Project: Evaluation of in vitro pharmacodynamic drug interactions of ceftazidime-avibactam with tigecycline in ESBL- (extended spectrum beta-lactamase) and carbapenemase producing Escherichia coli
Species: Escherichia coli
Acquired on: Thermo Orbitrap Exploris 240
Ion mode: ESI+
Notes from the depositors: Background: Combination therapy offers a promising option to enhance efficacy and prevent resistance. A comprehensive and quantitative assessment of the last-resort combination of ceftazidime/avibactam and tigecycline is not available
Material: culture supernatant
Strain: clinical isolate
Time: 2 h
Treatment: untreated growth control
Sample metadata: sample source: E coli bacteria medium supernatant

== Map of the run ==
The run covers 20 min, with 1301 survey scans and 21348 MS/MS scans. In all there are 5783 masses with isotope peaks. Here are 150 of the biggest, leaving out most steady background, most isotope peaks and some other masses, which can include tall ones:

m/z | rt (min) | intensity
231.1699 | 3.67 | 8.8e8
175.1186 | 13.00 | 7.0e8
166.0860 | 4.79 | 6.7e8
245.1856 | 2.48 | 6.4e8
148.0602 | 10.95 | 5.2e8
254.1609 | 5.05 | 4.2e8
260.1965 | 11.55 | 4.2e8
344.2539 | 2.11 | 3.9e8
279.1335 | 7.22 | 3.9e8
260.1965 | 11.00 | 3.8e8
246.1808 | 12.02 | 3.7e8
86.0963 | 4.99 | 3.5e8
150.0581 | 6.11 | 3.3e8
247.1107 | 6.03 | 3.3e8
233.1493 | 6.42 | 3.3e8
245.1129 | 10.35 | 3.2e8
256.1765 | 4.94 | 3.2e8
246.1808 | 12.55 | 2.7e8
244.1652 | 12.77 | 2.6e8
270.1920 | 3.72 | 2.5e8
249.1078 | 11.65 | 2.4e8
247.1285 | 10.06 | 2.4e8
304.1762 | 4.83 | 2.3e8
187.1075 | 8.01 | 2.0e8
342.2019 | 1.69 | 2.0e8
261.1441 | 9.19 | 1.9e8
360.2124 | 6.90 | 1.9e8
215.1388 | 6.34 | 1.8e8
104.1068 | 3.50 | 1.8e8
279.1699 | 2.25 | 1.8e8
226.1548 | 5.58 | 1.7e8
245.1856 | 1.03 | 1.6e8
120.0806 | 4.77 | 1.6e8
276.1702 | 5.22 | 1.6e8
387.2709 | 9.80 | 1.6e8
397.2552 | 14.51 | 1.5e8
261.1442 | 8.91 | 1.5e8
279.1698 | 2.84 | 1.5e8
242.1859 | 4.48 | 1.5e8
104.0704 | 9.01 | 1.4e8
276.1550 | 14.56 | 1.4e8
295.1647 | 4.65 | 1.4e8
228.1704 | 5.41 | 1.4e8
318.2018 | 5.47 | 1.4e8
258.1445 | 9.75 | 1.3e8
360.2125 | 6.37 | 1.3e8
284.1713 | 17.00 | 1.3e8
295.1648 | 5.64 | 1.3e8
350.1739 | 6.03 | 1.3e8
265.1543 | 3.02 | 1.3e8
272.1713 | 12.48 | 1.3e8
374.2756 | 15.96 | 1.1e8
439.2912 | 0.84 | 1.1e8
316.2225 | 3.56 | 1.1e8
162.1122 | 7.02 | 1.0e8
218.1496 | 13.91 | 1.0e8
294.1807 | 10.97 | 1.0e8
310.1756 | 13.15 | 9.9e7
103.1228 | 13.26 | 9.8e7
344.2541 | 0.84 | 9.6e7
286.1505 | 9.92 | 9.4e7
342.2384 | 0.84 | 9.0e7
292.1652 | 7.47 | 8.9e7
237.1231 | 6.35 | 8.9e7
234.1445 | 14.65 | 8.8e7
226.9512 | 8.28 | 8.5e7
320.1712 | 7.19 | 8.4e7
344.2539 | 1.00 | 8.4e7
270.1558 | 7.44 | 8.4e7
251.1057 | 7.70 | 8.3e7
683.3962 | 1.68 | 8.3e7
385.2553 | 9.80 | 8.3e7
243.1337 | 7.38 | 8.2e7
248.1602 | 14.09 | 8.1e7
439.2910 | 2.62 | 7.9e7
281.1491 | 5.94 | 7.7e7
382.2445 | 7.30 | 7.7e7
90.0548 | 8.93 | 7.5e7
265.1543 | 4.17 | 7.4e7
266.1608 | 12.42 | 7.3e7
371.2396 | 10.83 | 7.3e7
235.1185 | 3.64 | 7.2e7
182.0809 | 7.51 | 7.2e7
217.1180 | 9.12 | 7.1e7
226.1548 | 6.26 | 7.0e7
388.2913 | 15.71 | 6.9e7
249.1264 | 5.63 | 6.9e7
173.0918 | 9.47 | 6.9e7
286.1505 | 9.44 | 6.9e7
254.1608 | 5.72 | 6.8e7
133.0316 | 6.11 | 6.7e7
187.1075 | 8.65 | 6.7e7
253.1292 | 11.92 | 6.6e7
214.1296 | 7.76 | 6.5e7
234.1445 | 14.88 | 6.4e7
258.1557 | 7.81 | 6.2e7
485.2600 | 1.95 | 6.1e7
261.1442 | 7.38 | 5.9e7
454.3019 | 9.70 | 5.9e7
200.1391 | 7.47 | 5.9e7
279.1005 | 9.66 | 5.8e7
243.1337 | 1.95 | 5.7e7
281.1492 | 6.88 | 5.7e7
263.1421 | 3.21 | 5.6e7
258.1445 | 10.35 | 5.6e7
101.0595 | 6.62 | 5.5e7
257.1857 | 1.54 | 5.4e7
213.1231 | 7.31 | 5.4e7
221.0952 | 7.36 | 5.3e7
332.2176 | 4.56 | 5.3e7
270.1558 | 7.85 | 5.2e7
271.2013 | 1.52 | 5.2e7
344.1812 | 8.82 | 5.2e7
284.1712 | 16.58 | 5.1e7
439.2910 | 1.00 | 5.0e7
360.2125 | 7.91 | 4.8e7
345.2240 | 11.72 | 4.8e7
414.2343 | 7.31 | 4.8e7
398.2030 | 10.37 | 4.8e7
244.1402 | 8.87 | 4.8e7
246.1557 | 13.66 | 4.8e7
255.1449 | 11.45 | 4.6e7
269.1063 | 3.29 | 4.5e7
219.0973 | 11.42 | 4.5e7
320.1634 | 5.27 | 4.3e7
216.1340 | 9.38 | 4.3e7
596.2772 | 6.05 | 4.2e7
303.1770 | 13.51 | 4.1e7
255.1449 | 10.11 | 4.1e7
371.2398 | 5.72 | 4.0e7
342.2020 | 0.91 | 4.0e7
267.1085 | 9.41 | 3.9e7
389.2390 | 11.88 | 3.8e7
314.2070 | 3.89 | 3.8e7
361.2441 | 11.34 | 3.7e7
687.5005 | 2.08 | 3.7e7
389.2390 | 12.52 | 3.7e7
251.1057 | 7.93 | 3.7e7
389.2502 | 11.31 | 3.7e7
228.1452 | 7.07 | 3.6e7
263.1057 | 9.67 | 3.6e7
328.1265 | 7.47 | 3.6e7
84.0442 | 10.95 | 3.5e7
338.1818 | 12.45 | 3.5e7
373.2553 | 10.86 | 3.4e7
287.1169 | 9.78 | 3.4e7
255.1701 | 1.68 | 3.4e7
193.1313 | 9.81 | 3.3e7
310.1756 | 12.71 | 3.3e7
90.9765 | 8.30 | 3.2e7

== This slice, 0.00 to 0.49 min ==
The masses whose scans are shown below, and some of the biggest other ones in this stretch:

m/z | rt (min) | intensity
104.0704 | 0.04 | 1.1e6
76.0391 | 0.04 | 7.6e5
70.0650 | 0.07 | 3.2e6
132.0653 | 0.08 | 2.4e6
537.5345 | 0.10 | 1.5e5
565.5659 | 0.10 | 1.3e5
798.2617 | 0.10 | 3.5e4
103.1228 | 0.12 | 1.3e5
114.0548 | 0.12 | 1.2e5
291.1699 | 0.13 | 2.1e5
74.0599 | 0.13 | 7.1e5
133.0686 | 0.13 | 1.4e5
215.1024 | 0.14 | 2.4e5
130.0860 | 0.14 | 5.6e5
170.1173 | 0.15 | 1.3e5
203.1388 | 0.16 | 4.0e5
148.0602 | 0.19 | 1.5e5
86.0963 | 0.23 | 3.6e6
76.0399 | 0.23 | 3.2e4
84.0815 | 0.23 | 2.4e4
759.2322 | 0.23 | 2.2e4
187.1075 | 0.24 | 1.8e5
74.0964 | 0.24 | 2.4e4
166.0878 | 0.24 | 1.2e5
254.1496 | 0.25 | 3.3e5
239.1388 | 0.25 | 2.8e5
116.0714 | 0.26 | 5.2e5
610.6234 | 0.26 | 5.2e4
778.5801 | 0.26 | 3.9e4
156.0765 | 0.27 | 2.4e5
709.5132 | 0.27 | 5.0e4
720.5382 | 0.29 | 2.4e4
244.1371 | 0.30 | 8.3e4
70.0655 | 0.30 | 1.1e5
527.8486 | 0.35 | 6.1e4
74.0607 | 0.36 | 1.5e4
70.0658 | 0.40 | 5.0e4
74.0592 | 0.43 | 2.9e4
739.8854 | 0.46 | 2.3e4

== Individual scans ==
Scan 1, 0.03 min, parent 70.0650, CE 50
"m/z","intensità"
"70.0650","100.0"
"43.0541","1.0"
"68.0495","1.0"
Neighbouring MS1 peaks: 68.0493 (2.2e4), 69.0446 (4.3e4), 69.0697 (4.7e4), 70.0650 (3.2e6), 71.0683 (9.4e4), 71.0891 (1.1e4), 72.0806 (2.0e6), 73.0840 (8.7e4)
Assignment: Ion formula C4H8N+; adduct and structure open.
Assigned peaks: 43.0541 C3H7+ (loss of HCN) | 70.0650 C4H8N+ (precursor)

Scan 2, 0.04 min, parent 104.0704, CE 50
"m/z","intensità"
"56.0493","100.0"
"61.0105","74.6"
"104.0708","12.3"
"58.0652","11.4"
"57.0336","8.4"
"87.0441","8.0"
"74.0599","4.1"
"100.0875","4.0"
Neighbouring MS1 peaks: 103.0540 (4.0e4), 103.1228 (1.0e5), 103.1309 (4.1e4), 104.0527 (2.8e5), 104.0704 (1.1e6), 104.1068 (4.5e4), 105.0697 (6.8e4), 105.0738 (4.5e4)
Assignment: Ion C4H10NO2+, likely [M+H]+ of C4H9NO2; structure open.
Assigned peaks: 56.0493 C3H6N+ (loss of CH4O2) | 57.0336 C3H5O+ (loss of CH5NO) | 58.0652 C3H8N+ (loss of CH2O2) | 74.0599 C3H8NO+ (loss of CH2O) | 87.0441 C4H7O2+ (loss of NH3) | 104.0708 C4H10NO2+ (precursor)
Ranked candidates for C4H9NO2 [M+H]+: (3-aminooxetan-3-yl)methanol, NC1(CO)COC1: 0.11 | none of these: 0.89

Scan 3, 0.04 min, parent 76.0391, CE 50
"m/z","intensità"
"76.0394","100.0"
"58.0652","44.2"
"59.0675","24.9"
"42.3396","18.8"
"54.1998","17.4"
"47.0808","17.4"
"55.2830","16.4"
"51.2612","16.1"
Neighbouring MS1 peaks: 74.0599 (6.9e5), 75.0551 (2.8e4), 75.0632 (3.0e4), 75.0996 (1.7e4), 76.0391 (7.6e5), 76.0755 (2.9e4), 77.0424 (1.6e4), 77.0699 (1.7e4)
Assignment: Ion formula probably C2H6NO2+. Much of the strong signal is not assigned to this ion.

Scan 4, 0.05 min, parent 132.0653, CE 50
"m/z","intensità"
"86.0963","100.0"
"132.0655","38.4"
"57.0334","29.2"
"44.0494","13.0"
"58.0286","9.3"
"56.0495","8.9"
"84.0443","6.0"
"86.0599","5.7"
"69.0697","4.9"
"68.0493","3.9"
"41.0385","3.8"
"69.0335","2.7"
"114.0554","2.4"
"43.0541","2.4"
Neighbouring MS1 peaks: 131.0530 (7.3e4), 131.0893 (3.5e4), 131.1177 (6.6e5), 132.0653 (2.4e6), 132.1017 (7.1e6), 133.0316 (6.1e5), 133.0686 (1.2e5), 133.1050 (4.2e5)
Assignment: Ion formula C5H10NO3+; adduct and structure open. Much of the strong signal is not assigned to this ion. The spectrum may be mixed.

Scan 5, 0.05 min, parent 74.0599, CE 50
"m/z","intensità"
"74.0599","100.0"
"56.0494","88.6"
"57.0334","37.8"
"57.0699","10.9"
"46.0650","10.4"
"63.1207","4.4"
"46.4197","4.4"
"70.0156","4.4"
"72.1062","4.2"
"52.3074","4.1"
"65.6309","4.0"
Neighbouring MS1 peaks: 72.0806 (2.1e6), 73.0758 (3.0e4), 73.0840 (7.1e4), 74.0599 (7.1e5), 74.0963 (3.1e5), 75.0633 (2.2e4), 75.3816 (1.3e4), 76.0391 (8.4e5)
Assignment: Ion C3H8NO+, likely [M+H]+ of C3H7NO; structure open.
Assigned peaks: 46.0650 C2H8N+ (loss of CO) | 56.0494 C3H6N+ (loss of H2O) | 57.0334 C3H5O+ (loss of NH3) | 74.0599 C3H8NO+ (precursor)
Ranked candidates for C3H7NO [M+H]+: Aminoacetone, CC(=O)CN: 0.39 | Propanamide, CCC(N)=O: 0.09 | 2-aminoprop-2-en-1-ol, C=C(N)CO: 0.03 | none of these: 0.49

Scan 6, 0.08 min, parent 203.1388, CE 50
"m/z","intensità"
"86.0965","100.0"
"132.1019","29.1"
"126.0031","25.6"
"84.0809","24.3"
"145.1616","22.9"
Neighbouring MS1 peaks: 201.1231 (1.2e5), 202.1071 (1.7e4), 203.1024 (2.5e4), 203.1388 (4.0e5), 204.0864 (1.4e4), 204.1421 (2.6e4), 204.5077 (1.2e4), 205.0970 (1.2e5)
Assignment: Ion C9H19N2O3+, likely [M+H]+ of C9H18N2O3; structure open. Class: Carboxylic acids and derivatives.
Assigned peaks: 84.0809 C5H10N+ | 86.0965 C5H12N+ | 132.1019 C6H14NO2+ (loss of C3H5NO)

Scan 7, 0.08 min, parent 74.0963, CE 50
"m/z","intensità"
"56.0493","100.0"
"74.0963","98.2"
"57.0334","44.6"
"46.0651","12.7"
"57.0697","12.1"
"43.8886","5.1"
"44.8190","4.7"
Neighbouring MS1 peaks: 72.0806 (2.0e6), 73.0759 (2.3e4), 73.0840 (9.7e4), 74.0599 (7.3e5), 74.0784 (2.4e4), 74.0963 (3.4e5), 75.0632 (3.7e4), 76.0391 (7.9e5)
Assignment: Ion C4H12N+, likely [M+H]+ of C4H11N; structure open. The spectrum may be mixed.

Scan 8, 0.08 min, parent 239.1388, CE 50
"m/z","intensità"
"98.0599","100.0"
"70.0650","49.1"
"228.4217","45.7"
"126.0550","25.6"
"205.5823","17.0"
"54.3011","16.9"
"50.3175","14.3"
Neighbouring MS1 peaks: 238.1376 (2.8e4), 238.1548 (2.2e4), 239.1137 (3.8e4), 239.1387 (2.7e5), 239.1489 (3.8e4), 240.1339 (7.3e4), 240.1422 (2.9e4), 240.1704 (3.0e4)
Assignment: Ion formula C12H19N2O3+; adduct and structure open.
Assigned peaks: 70.0650 C4H8N+ | 98.0599 C5H8NO+ | 126.0550 C6H8NO2+
Ranked candidates for C12H18N2O3 [M+H]+: O=C1CCCN1CC(=O)N1CC(O)(C2CC2)C1: 0.14 | none of these: 0.86

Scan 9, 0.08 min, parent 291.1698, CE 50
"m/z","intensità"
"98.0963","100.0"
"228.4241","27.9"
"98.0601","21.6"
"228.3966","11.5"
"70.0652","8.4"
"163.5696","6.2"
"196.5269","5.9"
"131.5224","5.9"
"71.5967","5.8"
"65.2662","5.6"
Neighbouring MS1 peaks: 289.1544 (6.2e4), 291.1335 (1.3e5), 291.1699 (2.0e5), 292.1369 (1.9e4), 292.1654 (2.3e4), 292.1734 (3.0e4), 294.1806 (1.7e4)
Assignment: Tentatively ethyl piperidinoacetylaminobenzoate, CCOC(=O)c1ccc(NC(=O)CN2CCCCC2)cc1 or a related isomer (C16H22N2O3, [M+H]+). Class: Benzene and substituted derivatives.
Assigned peaks: 70.0652 C4H8N+ | 98.0601 C5H8NO+ | 98.0963 C6H12N+
Ranked candidates for C16H22N2O3 [M+H]+: ethyl piperidinoacetylaminobenzoate, CCOC(=O)c1ccc(NC(=O)CN2CCCCC2)cc1: 0.38 | CN1CCCCC1C(=O)NC(Cc1ccccc1)C(=O)O: 0.05 | none of these: 0.57

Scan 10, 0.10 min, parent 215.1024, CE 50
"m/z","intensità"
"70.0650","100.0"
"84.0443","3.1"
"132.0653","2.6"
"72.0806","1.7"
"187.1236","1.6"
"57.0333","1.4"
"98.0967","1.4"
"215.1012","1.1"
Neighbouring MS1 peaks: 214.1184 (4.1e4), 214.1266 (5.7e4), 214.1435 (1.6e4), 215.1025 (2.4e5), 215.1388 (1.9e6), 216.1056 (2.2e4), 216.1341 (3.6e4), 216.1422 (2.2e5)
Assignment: Ion C9H15N2O4+, likely [M+H]+ of C9H14N2O4; structure open. Class: Carboxylic acids and derivatives. The spectrum may be mixed.
Assigned peaks: 70.0650 C4H8N+ | 215.1012 C9H15N2O4+ (precursor)

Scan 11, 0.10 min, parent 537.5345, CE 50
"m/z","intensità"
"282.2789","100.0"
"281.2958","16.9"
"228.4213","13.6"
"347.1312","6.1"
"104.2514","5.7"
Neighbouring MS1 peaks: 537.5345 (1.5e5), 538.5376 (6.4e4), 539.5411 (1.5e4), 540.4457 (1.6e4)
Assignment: Tentatively N-[2-(hexadecanoylamino)ethyl]hexadecanamide, CCCCCCCCCCCCCCCC(=O)NCCNC(=O)CCCCCCCCCCCCCCC or a related isomer (C34H68N2O2, [M+H]+). Class: Fatty Acyls.
Assigned peaks: 282.2789 C18H36NO+

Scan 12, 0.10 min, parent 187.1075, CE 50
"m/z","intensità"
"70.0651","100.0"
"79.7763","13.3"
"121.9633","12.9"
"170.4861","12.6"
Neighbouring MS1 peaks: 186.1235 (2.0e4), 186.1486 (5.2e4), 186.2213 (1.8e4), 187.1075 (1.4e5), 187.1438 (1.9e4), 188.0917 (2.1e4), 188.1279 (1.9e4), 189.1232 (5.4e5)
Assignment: Ion C8H15N2O3+, likely [M+H]+ of C8H14N2O3; structure open.
Assigned peaks: 70.0651 C4H8N+
Ranked candidates for C8H14N2O3 [M+H]+: Alanyl-proline, CC(N)C(=O)N1CCCC1C(=O)O: 0.06 | Methyl prolylglycinate, COC(=O)CNC(=O)C1CCCN1: 0.06 | none of these: 0.88

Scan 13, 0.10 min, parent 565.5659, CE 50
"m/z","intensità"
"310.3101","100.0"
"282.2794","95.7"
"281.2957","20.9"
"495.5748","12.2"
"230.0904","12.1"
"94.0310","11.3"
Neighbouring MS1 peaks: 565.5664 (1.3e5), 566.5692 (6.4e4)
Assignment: Tentatively N-[2-(hexadecanoylamino)ethyl]octadecanamide, CCCCCCCCCCCCCCCCCC(=O)NCCNC(=O)CCCCCCCCCCCCCCC or a related isomer (C36H72N2O2, [M+H]+).
Assigned peaks: 281.2957 C18H37N2+ | 282.2794 C18H36NO+ | 310.3101 C20H40NO+
Ranked candidates for C36H72N2O2 [M+H]+: N-[2-(hexadecanoylamino)ethyl]octadecanamide, CCCCCCCCCCCCCCCCCC(=O)NCCNC(=O)CCCCCCCCCCCCCCC: 0.41 | none of these: 0.59

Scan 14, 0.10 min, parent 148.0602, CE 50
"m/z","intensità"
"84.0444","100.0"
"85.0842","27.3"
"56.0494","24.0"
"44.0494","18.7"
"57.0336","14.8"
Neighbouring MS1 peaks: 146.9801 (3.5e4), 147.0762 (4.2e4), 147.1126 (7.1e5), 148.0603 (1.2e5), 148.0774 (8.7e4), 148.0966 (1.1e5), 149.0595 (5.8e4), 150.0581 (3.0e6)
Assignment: Tentatively glutamic acid, NC(CCC(=O)O)C(=O)O or a related isomer (C5H9NO4, [M+H]+). Class: Carboxylic acids and derivatives. The spectrum may be mixed.
Assigned peaks: 44.0494 C2H6N+ | 56.0494 C3H6N+ (loss of C2H4O4) | 57.0336 C3H5O+ (loss of C2H5NO3) | 84.0444 C4H6NO+ (loss of CH2O2 + H2O)
Ranked candidates for C5H9NO4 [M+H]+: glutamic acid, NC(CCC(=O)O)C(=O)O: 0.43 | 4-Hydroxyglutamate semialdehyde, NC(CC(O)C=O)C(=O)O: 0.06 | none of these: 0.51

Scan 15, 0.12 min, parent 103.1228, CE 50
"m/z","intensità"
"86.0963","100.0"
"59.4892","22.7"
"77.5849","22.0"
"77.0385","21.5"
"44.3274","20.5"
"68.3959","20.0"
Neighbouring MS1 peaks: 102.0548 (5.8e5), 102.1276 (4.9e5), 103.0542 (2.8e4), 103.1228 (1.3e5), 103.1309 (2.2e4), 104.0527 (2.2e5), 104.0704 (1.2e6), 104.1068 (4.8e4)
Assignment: Likely Cadaverine, NCCCCCN (C5H14N2, [M+H]+).

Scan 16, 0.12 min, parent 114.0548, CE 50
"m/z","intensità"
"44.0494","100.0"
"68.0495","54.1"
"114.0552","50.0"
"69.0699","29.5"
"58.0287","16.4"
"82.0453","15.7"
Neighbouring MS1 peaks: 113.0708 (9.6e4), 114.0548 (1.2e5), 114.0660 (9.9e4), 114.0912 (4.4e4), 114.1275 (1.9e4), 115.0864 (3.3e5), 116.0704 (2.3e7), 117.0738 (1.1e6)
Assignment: Ion C5H8NO2+, likely [M+H]+ of C5H7NO2; structure open. Class: Carboxylic acids and derivatives. The spectrum may be mixed.
Assigned peaks: 44.0494 C2H6N+ (loss of C3H2O2) | 58.0287 C2H4NO+ (loss of C3H4O) | 68.0495 C4H6N+ (loss of CH2O2) | 114.0552 C5H8NO2+ (precursor)
Ranked candidates for C5H7NO2 [M+H]+: Propargylglycine, C#CCC(N)C(=O)O: 0.32 | 2,5-Dihydro-1H-pyrrole-2-carboxylic acid, O=C(O)C1C=CCN1: 0.06 | 4-methylideneazetidine-2-carboxylic acid, C=C1CC(C(=O)O)N1: 0.06 | Acetic acid, 2-(prop-2-ynylamino)-, C#CCNCC(=O)O: 0.04 | none of these: 0.52

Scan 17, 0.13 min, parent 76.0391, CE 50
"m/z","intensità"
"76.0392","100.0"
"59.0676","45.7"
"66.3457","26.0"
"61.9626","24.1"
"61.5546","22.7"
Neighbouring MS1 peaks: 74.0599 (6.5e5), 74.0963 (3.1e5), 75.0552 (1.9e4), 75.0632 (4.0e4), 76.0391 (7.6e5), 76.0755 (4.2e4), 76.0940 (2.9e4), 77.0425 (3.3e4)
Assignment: Ion formula probably C2H6NO2+. A better scan would help confirm this.

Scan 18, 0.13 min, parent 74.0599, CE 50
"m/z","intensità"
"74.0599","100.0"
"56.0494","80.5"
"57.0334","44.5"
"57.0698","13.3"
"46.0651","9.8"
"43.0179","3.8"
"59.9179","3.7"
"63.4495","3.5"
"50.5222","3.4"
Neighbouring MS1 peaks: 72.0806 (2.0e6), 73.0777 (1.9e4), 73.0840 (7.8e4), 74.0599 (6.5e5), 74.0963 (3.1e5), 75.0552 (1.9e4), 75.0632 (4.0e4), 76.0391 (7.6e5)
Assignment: Ion C3H8NO+, likely [M+H]+ of C3H7NO; structure open.
Assigned peaks: 43.0179 C2H3O+ (loss of CH5N) | 46.0651 C2H8N+ (loss of CO) | 56.0494 C3H6N+ (loss of H2O) | 57.0334 C3H5O+ (loss of NH3) | 74.0599 C3H8NO+ (precursor)
Ranked candidates for C3H7NO [M+H]+: Aminoacetone, CC(=O)CN: 0.39 | Propanamide, CCC(N)=O: 0.09 | 2-aminoprop-2-en-1-ol, C=C(N)CO: 0.03 | none of these: 0.49

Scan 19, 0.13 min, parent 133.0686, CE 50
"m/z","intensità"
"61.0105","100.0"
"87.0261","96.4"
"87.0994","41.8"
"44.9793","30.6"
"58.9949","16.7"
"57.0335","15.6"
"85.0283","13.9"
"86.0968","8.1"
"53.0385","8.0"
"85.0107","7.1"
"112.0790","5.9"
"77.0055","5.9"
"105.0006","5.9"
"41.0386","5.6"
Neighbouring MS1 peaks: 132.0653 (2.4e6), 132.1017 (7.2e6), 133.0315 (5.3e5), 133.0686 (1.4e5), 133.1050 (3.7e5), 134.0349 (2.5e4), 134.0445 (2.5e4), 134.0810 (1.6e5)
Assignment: Ion formula C5H10NO3+; adduct and structure open. The selected precursor is its M+1 isotope peak. The spectrum may be mixed.

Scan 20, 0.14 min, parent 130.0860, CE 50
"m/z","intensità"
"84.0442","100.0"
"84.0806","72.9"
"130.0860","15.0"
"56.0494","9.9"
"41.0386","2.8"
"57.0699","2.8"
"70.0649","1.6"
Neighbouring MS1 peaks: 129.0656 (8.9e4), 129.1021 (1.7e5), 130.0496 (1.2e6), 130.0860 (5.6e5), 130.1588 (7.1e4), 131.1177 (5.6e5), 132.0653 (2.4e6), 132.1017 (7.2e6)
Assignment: Tentatively Pipecolic acid, O=C(O)C1CCCCN1 (C6H11NO2, [M+H]+). Class: Carboxylic acids and derivatives. The spectrum may be mixed.
Assigned peaks: 56.0494 C3H6N+ (loss of C3H6O2) | 84.0442 C4H6NO+ (loss of C2H6O) | 84.0806 C5H10N+ (loss of CH2O2) | 130.0860 C6H12NO2+ (precursor)
Ranked candidates for C6H11NO2 [M+H]+: Pipecolic acid, O=C(O)C1CCCCN1: 0.70 | none of these: 0.30

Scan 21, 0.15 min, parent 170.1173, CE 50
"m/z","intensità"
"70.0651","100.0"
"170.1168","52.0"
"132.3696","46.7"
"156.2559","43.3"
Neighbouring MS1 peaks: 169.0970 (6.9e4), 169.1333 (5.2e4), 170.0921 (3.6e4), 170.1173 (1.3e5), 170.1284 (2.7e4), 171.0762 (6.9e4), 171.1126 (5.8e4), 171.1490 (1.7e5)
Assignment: Ion C9H16NO2+, likely [M+H]+ of C9H15NO2; structure open. A better scan would help confirm this.
Assigned peaks: 70.0651 C4H8N+ | 170.1168 C9H16NO2+ (precursor)

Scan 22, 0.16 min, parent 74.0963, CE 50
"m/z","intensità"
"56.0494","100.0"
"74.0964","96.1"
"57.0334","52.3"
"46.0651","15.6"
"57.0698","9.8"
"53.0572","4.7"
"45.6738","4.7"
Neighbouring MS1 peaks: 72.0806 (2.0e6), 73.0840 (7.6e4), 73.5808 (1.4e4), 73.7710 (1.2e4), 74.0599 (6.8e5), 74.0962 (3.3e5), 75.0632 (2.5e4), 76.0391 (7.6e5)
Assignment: Ion C4H12N+, likely [M+H]+ of C4H11N; structure open. The spectrum may be mixed.

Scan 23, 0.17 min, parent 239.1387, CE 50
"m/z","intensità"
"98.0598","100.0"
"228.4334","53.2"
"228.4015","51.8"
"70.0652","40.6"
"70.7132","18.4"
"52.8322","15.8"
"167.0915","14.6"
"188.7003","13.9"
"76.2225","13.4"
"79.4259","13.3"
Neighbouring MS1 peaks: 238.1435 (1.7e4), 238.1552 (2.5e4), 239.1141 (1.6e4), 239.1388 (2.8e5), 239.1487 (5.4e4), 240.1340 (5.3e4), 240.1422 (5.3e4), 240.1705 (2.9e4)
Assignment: Ion formula C12H19N2O3+; adduct and structure open. Much of the strong signal is not assigned to this ion.

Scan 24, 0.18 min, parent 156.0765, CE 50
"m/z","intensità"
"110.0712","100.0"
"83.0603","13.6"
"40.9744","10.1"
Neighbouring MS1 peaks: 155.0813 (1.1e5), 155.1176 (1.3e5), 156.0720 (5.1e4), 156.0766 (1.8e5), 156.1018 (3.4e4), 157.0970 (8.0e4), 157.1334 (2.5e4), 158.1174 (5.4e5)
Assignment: Ion C6H10N3O2+, likely [M+H]+ of C6H9N3O2; structure open.
Assigned peaks: 83.0603 C4H7N2+ (loss of C2H3NO2) | 110.0712 C5H8N3+ (loss of CH2O2)

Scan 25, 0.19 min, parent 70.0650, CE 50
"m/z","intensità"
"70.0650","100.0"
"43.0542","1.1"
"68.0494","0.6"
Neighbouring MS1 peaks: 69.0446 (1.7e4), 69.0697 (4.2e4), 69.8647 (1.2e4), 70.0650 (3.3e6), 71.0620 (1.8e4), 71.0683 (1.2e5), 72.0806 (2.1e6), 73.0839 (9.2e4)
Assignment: Ion formula C4H8N+; adduct and structure open.
Assigned peaks: 43.0542 C3H7+ (loss of HCN) | 70.0650 C4H8N+ (precursor)

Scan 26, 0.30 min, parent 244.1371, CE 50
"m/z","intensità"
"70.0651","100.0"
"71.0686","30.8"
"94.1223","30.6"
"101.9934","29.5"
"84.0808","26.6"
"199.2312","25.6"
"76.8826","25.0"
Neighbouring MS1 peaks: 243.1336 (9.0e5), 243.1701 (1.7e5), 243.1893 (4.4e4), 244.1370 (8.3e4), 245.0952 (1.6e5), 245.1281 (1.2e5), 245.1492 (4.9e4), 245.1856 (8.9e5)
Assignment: Ion formula probably C11H19N2O4+. The selected precursor is its M+1 isotope peak.

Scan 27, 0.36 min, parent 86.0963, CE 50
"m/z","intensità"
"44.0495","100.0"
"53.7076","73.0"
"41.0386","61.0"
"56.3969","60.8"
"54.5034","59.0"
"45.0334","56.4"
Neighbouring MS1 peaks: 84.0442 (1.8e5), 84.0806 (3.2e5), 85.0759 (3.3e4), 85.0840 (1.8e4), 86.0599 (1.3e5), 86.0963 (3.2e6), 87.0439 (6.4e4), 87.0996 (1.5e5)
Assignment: Ion formula C5H12N+; adduct and structure open. Much of the strong signal is not assigned to this ion.

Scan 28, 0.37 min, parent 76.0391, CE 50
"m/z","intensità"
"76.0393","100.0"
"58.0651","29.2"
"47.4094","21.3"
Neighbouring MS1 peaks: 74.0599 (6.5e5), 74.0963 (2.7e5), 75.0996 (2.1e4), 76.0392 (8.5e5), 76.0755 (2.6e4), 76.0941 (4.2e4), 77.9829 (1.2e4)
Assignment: Ion formula probably C2H6NO2+. A better scan would help confirm this.

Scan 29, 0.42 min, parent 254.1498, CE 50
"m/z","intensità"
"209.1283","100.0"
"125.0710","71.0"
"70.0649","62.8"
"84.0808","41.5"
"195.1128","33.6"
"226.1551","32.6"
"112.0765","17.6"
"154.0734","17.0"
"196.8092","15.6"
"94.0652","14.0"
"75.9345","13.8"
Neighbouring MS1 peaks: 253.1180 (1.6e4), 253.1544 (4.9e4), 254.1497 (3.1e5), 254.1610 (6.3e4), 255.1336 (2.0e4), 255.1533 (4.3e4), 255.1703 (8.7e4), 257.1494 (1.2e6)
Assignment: Ion formula C12H20N3O3+; adduct and structure open.
Assigned peaks: 70.0649 C4H8N+ | 84.0808 C5H10N+ | 94.0652 C6H8N+ | 112.0765 C6H10NO+ | 125.0710 C6H9N2O+ | 154.0734 C7H10N2O2+• | 195.1128 C10H15N2O2+ (loss of C2H5NO) | 209.1283 C11H17N2O2+ (loss of CH3NO) | 226.1551 C11H20N3O2+ (loss of CO)

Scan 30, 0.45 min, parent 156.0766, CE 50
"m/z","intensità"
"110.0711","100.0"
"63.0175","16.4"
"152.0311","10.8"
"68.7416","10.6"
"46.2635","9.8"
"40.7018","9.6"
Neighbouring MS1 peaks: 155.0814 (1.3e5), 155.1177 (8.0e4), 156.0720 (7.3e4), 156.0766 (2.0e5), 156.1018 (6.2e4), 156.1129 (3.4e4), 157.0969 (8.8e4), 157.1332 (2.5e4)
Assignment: Ion C6H10N3O2+, likely [M+H]+ of C6H9N3O2; structure open.
Assigned peaks: 110.0711 C5H8N3+ (loss of CH2O2)
Ranked candidates for C6H9N3O2 [M+H]+: histidine, NC(Cc1c[nH]cn1)C(=O)O: 0.37 | none of these: 0.63

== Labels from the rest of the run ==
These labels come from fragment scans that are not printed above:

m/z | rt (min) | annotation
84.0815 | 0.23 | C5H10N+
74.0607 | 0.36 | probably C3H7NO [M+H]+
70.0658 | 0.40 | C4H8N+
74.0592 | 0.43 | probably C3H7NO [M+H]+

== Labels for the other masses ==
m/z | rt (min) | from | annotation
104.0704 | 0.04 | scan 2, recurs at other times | probably C4H9NO2 [M+H]+ (perhaps background, or a peak's tail)
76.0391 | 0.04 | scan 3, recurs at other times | tentatively C2H6NO2+ (the spectrum may be mixed) (perhaps background, or a peak's tail)
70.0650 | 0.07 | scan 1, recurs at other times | C4H8N+ (perhaps background, or a peak's tail)
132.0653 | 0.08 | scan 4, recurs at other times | probably C5H10NO3+ (the spectrum may be mixed) (perhaps background, or a peak's tail)
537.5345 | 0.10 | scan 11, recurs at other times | tentatively N-[2-(hexadecanoylamino)ethyl]hexadecanamide or an isomer, C34H68N2O2 [M+H]+, usually a lab contaminant (perhaps background, or a peak's tail)
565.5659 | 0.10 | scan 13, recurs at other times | tentatively N-[2-(hexadecanoylamino)ethyl]octadecanamide or an isomer, C36H72N2O2 [M+H]+, usually a lab contaminant (perhaps background, or a peak's tail)
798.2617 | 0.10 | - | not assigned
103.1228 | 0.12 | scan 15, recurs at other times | likely Cadaverine, C5H14N2 [M+H]+ (perhaps background, or a peak's tail)
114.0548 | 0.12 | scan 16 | probably C5H7NO2 [M+H]+ (the spectrum may be mixed)
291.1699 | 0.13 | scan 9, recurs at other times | tentatively ethyl piperidinoacetylaminobenzoate or an isomer, C16H22N2O3 [M+H]+ (perhaps background, or a peak's tail)
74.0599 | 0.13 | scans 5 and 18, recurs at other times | probably C3H7NO [M+H]+ (perhaps background, or a peak's tail)
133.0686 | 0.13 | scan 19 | perhaps an isotope peak of C5H10NO3+
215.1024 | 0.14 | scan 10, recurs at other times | probably C9H14N2O4 [M+H]+ (the spectrum may be mixed) (perhaps background, or a peak's tail)
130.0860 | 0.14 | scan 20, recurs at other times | tentatively Pipecolic acid, C6H11NO2 [M+H]+ (the spectrum may be mixed) (perhaps background, or a peak's tail)
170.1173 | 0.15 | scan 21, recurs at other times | probably C9H15NO2 [M+H]+ (perhaps background, or a peak's tail)
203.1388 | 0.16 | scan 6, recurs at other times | probably C9H18N2O3 [M+H]+ (perhaps background, or a peak's tail)
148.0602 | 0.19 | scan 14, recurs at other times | tentatively glutamic acid or an isomer, C5H9NO4 [M+H]+ (the spectrum may be mixed) (perhaps background, or a peak's tail)
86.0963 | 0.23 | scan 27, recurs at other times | probably C5H12N+ (the spectrum may be mixed) (perhaps background, or a peak's tail)
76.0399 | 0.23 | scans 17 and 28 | tentatively C2H6NO2+
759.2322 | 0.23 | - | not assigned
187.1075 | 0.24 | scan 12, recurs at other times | probably C8H14N2O3 [M+H]+ (perhaps background, or a peak's tail)
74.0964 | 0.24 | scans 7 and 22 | probably C4H11N [M+H]+ (the spectrum may be mixed)
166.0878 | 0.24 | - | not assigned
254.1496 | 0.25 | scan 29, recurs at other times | C12H20N3O3+ (perhaps background, or a peak's tail)
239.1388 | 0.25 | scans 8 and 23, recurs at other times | C12H19N2O3+ (perhaps background, or a peak's tail)
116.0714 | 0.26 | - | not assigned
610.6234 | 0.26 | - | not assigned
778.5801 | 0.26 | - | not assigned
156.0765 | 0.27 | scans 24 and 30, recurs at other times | probably C6H9N3O2 [M+H]+ (perhaps background, or a peak's tail)
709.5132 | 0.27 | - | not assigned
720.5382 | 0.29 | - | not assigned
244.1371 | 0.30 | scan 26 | perhaps an isotope peak of C11H19N2O4+
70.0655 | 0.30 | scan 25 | C4H8N+
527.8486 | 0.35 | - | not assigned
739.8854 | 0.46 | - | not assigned